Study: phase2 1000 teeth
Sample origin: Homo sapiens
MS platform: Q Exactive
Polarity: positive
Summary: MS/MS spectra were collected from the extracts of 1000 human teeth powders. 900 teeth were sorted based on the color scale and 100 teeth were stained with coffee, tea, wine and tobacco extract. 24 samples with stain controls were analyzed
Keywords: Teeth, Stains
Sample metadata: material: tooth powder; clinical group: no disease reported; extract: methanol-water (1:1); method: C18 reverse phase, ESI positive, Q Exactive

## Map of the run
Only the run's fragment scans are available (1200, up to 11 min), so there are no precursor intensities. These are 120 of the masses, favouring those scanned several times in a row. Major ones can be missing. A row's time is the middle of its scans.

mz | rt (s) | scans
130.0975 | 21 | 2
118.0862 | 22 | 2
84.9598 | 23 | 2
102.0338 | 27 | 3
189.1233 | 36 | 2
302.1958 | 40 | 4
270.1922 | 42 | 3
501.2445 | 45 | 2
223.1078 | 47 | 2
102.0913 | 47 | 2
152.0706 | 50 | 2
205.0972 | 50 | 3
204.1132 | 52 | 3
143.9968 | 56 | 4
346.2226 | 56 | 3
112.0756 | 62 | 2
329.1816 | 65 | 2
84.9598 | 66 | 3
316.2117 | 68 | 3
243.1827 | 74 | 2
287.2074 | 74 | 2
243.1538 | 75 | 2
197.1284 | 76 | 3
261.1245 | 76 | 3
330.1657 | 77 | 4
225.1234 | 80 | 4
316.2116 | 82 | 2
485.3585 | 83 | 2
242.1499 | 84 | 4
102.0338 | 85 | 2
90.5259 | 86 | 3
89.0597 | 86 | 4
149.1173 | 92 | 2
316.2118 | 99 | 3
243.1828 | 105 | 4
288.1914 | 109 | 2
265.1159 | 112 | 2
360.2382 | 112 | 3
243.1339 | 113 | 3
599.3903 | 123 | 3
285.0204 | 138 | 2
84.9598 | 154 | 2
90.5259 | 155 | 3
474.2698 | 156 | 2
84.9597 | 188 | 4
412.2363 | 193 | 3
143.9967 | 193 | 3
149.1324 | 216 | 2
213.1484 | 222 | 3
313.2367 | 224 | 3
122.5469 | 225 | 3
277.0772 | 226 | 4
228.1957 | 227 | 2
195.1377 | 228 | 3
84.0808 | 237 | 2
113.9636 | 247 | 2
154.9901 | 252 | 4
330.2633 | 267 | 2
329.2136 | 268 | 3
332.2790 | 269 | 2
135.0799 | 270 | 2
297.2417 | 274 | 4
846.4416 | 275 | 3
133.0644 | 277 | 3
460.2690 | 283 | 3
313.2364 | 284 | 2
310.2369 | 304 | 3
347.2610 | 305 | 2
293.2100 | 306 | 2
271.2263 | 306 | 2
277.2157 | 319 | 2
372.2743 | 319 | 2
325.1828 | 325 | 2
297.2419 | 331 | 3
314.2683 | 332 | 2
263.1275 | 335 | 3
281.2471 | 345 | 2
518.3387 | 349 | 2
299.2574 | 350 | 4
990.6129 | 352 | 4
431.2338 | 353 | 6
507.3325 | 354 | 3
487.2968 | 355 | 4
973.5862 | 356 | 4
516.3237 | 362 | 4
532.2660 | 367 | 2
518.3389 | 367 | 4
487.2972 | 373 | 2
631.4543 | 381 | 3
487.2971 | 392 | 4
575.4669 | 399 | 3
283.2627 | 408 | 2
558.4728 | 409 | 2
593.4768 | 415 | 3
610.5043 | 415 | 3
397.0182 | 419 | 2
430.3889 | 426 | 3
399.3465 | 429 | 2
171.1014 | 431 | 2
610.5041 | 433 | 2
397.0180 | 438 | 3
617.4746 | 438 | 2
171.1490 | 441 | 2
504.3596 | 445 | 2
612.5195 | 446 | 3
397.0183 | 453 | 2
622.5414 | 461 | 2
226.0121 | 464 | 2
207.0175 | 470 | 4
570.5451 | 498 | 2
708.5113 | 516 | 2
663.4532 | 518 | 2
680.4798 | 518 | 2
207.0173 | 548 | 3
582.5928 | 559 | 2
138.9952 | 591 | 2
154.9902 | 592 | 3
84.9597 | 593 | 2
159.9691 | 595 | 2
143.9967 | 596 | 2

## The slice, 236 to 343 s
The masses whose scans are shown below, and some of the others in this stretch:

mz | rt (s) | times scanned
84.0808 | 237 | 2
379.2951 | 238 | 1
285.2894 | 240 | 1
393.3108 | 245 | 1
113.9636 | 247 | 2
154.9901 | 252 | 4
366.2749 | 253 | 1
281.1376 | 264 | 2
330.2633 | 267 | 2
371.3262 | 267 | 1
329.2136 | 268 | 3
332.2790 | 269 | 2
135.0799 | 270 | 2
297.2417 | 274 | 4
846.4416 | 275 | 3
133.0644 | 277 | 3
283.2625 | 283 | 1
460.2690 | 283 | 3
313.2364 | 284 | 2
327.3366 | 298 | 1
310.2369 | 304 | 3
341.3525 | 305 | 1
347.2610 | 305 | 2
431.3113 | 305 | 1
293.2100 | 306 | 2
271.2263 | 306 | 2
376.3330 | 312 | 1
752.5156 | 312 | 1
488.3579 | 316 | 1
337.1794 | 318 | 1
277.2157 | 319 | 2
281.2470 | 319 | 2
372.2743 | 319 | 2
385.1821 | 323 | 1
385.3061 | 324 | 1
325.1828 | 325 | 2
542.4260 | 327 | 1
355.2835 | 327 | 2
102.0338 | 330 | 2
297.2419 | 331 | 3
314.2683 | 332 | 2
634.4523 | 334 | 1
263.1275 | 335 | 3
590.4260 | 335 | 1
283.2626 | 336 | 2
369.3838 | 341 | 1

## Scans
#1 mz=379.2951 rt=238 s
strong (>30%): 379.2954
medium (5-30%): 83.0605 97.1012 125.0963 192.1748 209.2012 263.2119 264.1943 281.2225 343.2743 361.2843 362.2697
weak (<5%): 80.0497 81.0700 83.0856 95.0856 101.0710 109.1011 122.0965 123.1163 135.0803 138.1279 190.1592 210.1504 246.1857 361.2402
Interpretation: Ion formula C22H39N2O3+; adduct and structure open.
Peak formulas, by exact mass: 80.0497: C5H6N+; 81.0700: C6H9+; 83.0605: C4H7N2+; 83.0856: C6H11+; 95.0856: C7H11+; 97.1012: C7H13+; 101.0710: C4H9N2O+; 109.1011: C8H13+; 122.0965: C8H12N+; 123.1163: C9H15+; 125.0963: C8H13O+; 135.0803: C9H11O+; 138.1279: C9H16N+; 190.1592: C13H20N+; 192.1748: C13H22N+; 209.2012: C13H25N2+; 246.1857: C16H24NO+; 263.2119: C16H27N2O+; 281.2225: C16H29N2O2+ (loss of C6H10O); 343.2743: C22H35N2O+ (loss of 2 H2O); 361.2843: C22H37N2O2+ (loss of H2O); 362.2697: C22H36NO3+ (loss of NH3); 379.2954: precursor

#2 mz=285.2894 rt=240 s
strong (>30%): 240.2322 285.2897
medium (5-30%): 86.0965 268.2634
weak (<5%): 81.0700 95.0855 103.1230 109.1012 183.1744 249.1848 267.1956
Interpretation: C17H37N2O+; most likely C17H36N2O as [M+H]+. No structure assigned.
Peak formulas, by exact mass: 86.0965: C5H12N+; 240.2322: C15H30NO+ (loss of C2H7N); 268.2634: C17H34NO+ (loss of NH3); 285.2897: precursor

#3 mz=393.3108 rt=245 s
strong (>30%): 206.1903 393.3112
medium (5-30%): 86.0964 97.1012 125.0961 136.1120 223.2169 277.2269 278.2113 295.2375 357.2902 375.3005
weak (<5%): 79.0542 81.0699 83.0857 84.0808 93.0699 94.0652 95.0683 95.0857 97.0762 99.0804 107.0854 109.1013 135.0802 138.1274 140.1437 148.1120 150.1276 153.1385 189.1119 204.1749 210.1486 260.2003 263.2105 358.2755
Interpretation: Ion formula C23H41N2O3+; adduct and structure open.
Peak formulas, by exact mass: 81.0699: C6H9+; 83.0857: C6H11+; 84.0808: C5H10N+; 86.0964: C5H12N+; 94.0652: C6H8N+; 97.1012: C7H13+; 107.0854: C8H11+; 125.0961: C8H13O+; 135.0802: C9H11O+; 136.1120: C9H14N+; 138.1274: C9H16N+; 148.1120: C10H14N+; 204.1749: C14H22N+; 206.1903: C14H24N+; 223.2169: C14H27N2+; 260.2003: C17H26NO+; 277.2269: C17H29N2O+; 278.2113: C17H28NO2+; 295.2375: C17H31N2O2+ (loss of C6H10O); 357.2902: C23H37N2O+ (loss of 2 H2O); 375.3005: C23H39N2O2+ (loss of H2O); 393.3112: precursor

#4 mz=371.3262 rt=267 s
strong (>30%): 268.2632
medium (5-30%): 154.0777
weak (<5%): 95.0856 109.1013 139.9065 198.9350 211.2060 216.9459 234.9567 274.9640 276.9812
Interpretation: Ion formula C21H43N2O3+; adduct and structure open.
Peak formulas, by exact mass: 268.2632: C17H34NO+

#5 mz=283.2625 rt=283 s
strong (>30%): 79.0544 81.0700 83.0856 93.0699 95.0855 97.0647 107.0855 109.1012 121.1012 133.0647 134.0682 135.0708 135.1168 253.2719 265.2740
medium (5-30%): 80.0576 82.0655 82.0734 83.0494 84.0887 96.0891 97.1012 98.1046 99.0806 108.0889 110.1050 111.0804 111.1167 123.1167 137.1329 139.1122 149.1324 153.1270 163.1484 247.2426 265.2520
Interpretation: C18H35O2+; most likely C18H34O2 as [M+H]+. No structure assigned.
Peak formulas, by exact mass: 79.0544: C6H7+; 81.0700: C6H9+; 83.0494: C5H7O+; 83.0856: C6H11+; 93.0699: C7H9+; 95.0855: C7H11+; 97.0647: C6H9O+; 97.1012: C7H13+; 99.0806: C6H11O+; 107.0855: C8H11+; 109.1012: C8H13+; 111.0804: C7H11O+; 111.1167: C8H15+; 121.1012: C9H13+; 123.1167: C9H15+; 135.1168: C10H15+; 137.1329: C10H17+; 139.1122: C9H15O+; 149.1324: C11H17+; 153.1270: C10H17O+; 247.2426: C18H31+ (loss of 2 H2O); 265.2520: C18H33O+ (loss of H2O)

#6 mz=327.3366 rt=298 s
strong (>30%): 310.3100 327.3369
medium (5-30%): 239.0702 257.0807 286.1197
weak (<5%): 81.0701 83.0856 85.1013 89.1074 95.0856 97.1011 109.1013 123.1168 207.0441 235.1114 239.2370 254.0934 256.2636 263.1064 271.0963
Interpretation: C20H43N2O+; most likely C20H42N2O as [M+H]+. No structure assigned.
Peak formulas, by exact mass: 95.0856: C7H11+; 310.3100: C20H40NO+ (loss of NH3); 327.3369: precursor

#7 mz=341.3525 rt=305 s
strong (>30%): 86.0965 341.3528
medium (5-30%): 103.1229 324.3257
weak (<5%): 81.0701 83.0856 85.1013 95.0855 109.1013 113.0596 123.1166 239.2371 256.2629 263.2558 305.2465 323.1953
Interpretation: C21H45N2O+; most likely C21H44N2O as [M+H]+. No structure assigned.
Candidates for C21H44N2O [M+H]+, with the chance of each: N-(5-aminopentyl)hexadecanamide, CCCCCCCCCCCCCCCC(=O)NCCCCCN (in silico): 11%; none of these: 89%
Peak formulas, by exact mass: 86.0965: C5H12N+; 95.0855: C7H11+; 103.1229: C5H15N2+; 324.3257: C21H42NO+ (loss of NH3); 341.3528: precursor

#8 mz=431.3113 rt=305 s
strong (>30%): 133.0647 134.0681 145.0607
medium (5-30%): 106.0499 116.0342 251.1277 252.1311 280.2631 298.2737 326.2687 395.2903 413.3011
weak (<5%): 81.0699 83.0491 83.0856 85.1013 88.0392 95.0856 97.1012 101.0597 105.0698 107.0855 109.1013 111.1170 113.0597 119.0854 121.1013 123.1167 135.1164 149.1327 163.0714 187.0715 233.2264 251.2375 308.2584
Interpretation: C22H43N2O6+; most likely C22H42N2O6 as [M+H]+. No structure assigned. Likely class: Carboxylic acids and derivatives.
Candidates for C22H42N2O6 [M+H]+, with the chance of each: N-3-hydroxy-13-methyl-hexadecanoyl glycyl-serine, CC(C)CCCCCCCCCCCC(O)CC(=O)NCC(=O)NC(CO)C(=O)O: 18%; CCCCCCCCCCCCCCC(O)CC(=O)NCC(=O)NC(CO)C(=O)O (in silico): 6%; none of these: 76%
Peak formulas, by exact mass: 106.0499: C3H8NO3+; 116.0342: C4H6NO3+; 133.0647: C9H9O+; 145.0607: C5H9N2O3+; 163.0714: C5H11N2O4+; 280.2631: C18H34NO+; 298.2737: C18H36NO2+; 326.2687: C19H36NO3+; 395.2903: C22H39N2O4+ (loss of 2 H2O); 413.3011: C22H41N2O5+ (loss of H2O)

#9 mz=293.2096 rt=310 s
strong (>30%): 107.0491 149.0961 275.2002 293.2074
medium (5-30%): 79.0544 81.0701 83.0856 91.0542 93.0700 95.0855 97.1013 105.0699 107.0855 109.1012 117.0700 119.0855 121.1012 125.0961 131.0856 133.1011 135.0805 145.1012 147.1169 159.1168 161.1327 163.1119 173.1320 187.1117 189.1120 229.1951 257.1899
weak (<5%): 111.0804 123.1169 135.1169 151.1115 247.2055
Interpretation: FA 18:2;O3, C18H32O5, [M+H-2H2O]+ (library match). The places of the oxygens and of any double bond are not determined.
Peak formulas, by exact mass: 79.0544: C6H7+; 81.0701: C6H9+; 83.0856: C6H11+; 91.0542: C7H7+; 93.0700: C7H9+; 95.0855: C7H11+; 97.1013: C7H13+; 105.0699: C8H9+; 107.0491: C7H7O+; 107.0855: C8H11+; 109.1012: C8H13+; 117.0700: C9H9+; 119.0855: C9H11+; 121.1012: C9H13+; 123.1169: C9H15+; 125.0961: C8H13O+; 131.0856: C10H11+; 133.1011: C10H13+; 135.0805: C9H11O+; 135.1169: C10H15+; 145.1012: C11H13+; 147.1169: C11H15+; 149.0961: C10H13O+; 151.1115: C10H15O+; 159.1168: C12H15+; 161.1327: C12H17+; 163.1119: C11H15O+; 173.1320: C13H17+; 229.1951: C17H25+ (loss of CH2O2 + H2O); 247.2055: C17H27O+ (loss of CH2O2); 257.1899: C18H25O+ (loss of 2 H2O); 275.2002: C18H27O2+ (loss of H2O)

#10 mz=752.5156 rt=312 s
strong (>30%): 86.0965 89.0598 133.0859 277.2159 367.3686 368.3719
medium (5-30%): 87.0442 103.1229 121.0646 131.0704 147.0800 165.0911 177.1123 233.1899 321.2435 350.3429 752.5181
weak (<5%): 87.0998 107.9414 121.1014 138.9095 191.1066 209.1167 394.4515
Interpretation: Ion formula C38H74NO13+; adduct and structure open.
Peak formulas, by exact mass: 87.0442: C4H7O2+; 89.0598: C4H9O2+; 121.0646: C8H9O+; 131.0704: C6H11O3+; 133.0859: C6H13O3+; 147.0800: C10H11O+; 165.0911: C10H13O2+; 177.1123: C8H17O4+; 191.1066: C12H15O2+; 209.1167: C12H17O3+; 233.1899: C16H25O+; 277.2159: C18H29O2+; 321.2435: C20H33O3+; 350.3429: C23H44NO+; 752.5181: precursor

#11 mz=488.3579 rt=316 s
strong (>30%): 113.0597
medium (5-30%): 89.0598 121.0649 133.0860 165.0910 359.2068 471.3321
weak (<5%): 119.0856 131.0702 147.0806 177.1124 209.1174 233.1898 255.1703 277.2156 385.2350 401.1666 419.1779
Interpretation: Ion formula C26H50NO7+; adduct and structure open.
Peak formulas, by exact mass: 113.0597: C6H9O2+; 121.0649: C8H9O+; 165.0910: C10H13O2+; 359.2068: C18H31O7+; 471.3321: C26H47O7+ (loss of NH3)

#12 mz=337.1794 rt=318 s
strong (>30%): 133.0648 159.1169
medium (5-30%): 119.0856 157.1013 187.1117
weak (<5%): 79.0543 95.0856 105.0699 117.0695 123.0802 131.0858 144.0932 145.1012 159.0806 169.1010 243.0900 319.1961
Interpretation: Tentative composition C22H25O3+.
Peak formulas, by exact mass: 119.0856: C9H11+; 133.0648: C9H9O+; 157.1013: C12H13+; 159.1169: C12H15+; 187.1117: C13H15O+

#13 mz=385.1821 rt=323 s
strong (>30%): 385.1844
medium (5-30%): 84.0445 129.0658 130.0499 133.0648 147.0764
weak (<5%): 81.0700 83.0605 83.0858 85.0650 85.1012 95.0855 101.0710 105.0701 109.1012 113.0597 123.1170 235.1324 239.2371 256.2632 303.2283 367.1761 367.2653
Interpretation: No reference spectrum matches. Ranked ion formulas (unconfirmed): C15H25N6O6+, score 0.15. Low-mass fragments fit 147.0764 C5H11N2O3+, 130.0499 C5H8NO3+, 129.0658 C5H9N2O2+, 101.0710 C4H9N2O+, 95.0855 C7H11+, 84.0445 C4H6NO+, 83.0605 C4H7N2+. Possible markers: 84.0445 (glutamate or glutamine fragment).

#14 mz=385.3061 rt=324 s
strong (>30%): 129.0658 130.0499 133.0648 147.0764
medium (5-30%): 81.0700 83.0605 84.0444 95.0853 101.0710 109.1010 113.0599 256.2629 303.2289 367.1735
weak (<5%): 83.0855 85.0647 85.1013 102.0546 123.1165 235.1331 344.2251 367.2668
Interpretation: Likely Gln-C16:0, CCCCCCCCCCCCCCCC(=O)NC(CCC(N)=O)C(=O)O or a close isomer (C21H40N2O4, [M+H]+).
Peak formulas, by exact mass: 81.0700: C6H9+; 83.0605: C4H7N2+; 83.0855: C6H11+; 84.0444: C4H6NO+; 95.0853: C7H11+; 101.0710: C4H9N2O+; 109.1010: C8H13+; 113.0599: C6H9O2+; 129.0658: C5H9N2O2+; 130.0499: C5H8NO3+; 133.0648: C9H9O+; 147.0764: C5H11N2O3+; 256.2629: C16H34NO+; 303.2289: C15H31N2O4+ (loss of C6H10)

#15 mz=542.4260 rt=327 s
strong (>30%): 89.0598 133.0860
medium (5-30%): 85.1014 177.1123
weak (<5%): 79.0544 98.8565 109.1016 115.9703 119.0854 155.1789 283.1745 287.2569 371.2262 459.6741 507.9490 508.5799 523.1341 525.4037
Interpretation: C27H60NO9+; most likely C27H56O9 as [M+NH4]+. No structure assigned.
Candidates for C27H56O9 [M+NH4]+, with the chance of each: CCCCCCCCCCCOCCOCCOCCOCCOCCOCCOCCOCCO: 18%; CCCCCCCCCC(C)OCCOCCOCCOCCOCCOCCOCCOCCO (in silico): 10%; CCCCCCCCC(CC)OCCOCCOCCOCCOCCOCCOCCOCCO (in silico): 4%; none of these: 68%
Peak formulas, by exact mass: 85.1014: C6H13+; 89.0598: C4H9O2+; 133.0860: C6H13O3+; 177.1123: C8H17O4+; 287.2569: C17H35O3+; 371.2262: C16H35O9+

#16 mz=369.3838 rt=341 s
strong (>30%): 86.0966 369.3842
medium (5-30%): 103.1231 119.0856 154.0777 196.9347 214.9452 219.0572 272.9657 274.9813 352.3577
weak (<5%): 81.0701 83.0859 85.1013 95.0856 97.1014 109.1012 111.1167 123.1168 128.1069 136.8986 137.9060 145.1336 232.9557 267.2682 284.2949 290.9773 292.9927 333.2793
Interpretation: C23H49N2O+; most likely C23H48N2O as [M+H]+. No structure assigned. Likely class: Fatty Acyls.
Peak formulas, by exact mass: 81.0701: C6H9+; 86.0966: C5H12N+; 95.0856: C7H11+; 103.1231: C5H15N2+; 119.0856: C9H11+; 123.1168: C9H15+; 352.3577: C23H46NO+ (loss of NH3); 369.3842: precursor

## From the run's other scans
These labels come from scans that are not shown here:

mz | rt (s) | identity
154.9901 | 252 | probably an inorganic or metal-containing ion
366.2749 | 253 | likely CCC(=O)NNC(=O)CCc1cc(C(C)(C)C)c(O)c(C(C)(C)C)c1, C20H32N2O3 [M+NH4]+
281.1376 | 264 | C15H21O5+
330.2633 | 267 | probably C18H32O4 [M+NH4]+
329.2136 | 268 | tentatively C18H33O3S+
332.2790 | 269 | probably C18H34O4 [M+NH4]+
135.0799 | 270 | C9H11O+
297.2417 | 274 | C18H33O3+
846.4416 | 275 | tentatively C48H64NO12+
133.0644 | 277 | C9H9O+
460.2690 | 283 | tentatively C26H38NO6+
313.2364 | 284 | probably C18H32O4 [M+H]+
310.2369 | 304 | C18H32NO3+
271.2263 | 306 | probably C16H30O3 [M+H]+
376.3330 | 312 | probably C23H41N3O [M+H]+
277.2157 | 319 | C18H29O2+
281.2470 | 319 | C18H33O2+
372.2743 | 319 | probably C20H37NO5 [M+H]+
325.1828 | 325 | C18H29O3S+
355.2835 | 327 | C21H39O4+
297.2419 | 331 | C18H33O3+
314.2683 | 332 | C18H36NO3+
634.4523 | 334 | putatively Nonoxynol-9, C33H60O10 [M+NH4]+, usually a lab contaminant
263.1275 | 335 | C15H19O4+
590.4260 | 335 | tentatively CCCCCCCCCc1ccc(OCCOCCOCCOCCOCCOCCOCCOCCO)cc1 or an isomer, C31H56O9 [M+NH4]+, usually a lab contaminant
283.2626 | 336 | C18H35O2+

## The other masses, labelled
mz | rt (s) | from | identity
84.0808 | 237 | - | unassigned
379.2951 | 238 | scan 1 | C22H39N2O3+
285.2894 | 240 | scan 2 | probably C17H36N2O [M+H]+
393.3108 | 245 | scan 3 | C23H41N2O3+
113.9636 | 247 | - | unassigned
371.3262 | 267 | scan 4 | C21H43N2O3+
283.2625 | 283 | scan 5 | probably C18H34O2 [M+H]+
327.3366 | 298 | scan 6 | probably C20H42N2O [M+H]+
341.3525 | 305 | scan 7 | probably C21H44N2O [M+H]+
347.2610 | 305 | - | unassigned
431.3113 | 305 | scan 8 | probably C22H42N2O6 [M+H]+
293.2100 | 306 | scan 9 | putatively FA 18:2;O3, C18H32O5 [M+H-2H2O]+
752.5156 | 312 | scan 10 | C38H74NO13+
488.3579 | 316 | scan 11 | C26H50NO7+
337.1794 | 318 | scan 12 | tentatively C22H25O3+
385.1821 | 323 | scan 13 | unassigned
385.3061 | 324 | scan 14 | likely Gln-C16:0 or an isomer, C21H40N2O4 [M+H]+
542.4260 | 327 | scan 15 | probably C27H56O9 [M+NH4]+
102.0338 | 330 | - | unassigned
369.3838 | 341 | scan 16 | probably C23H48N2O [M+H]+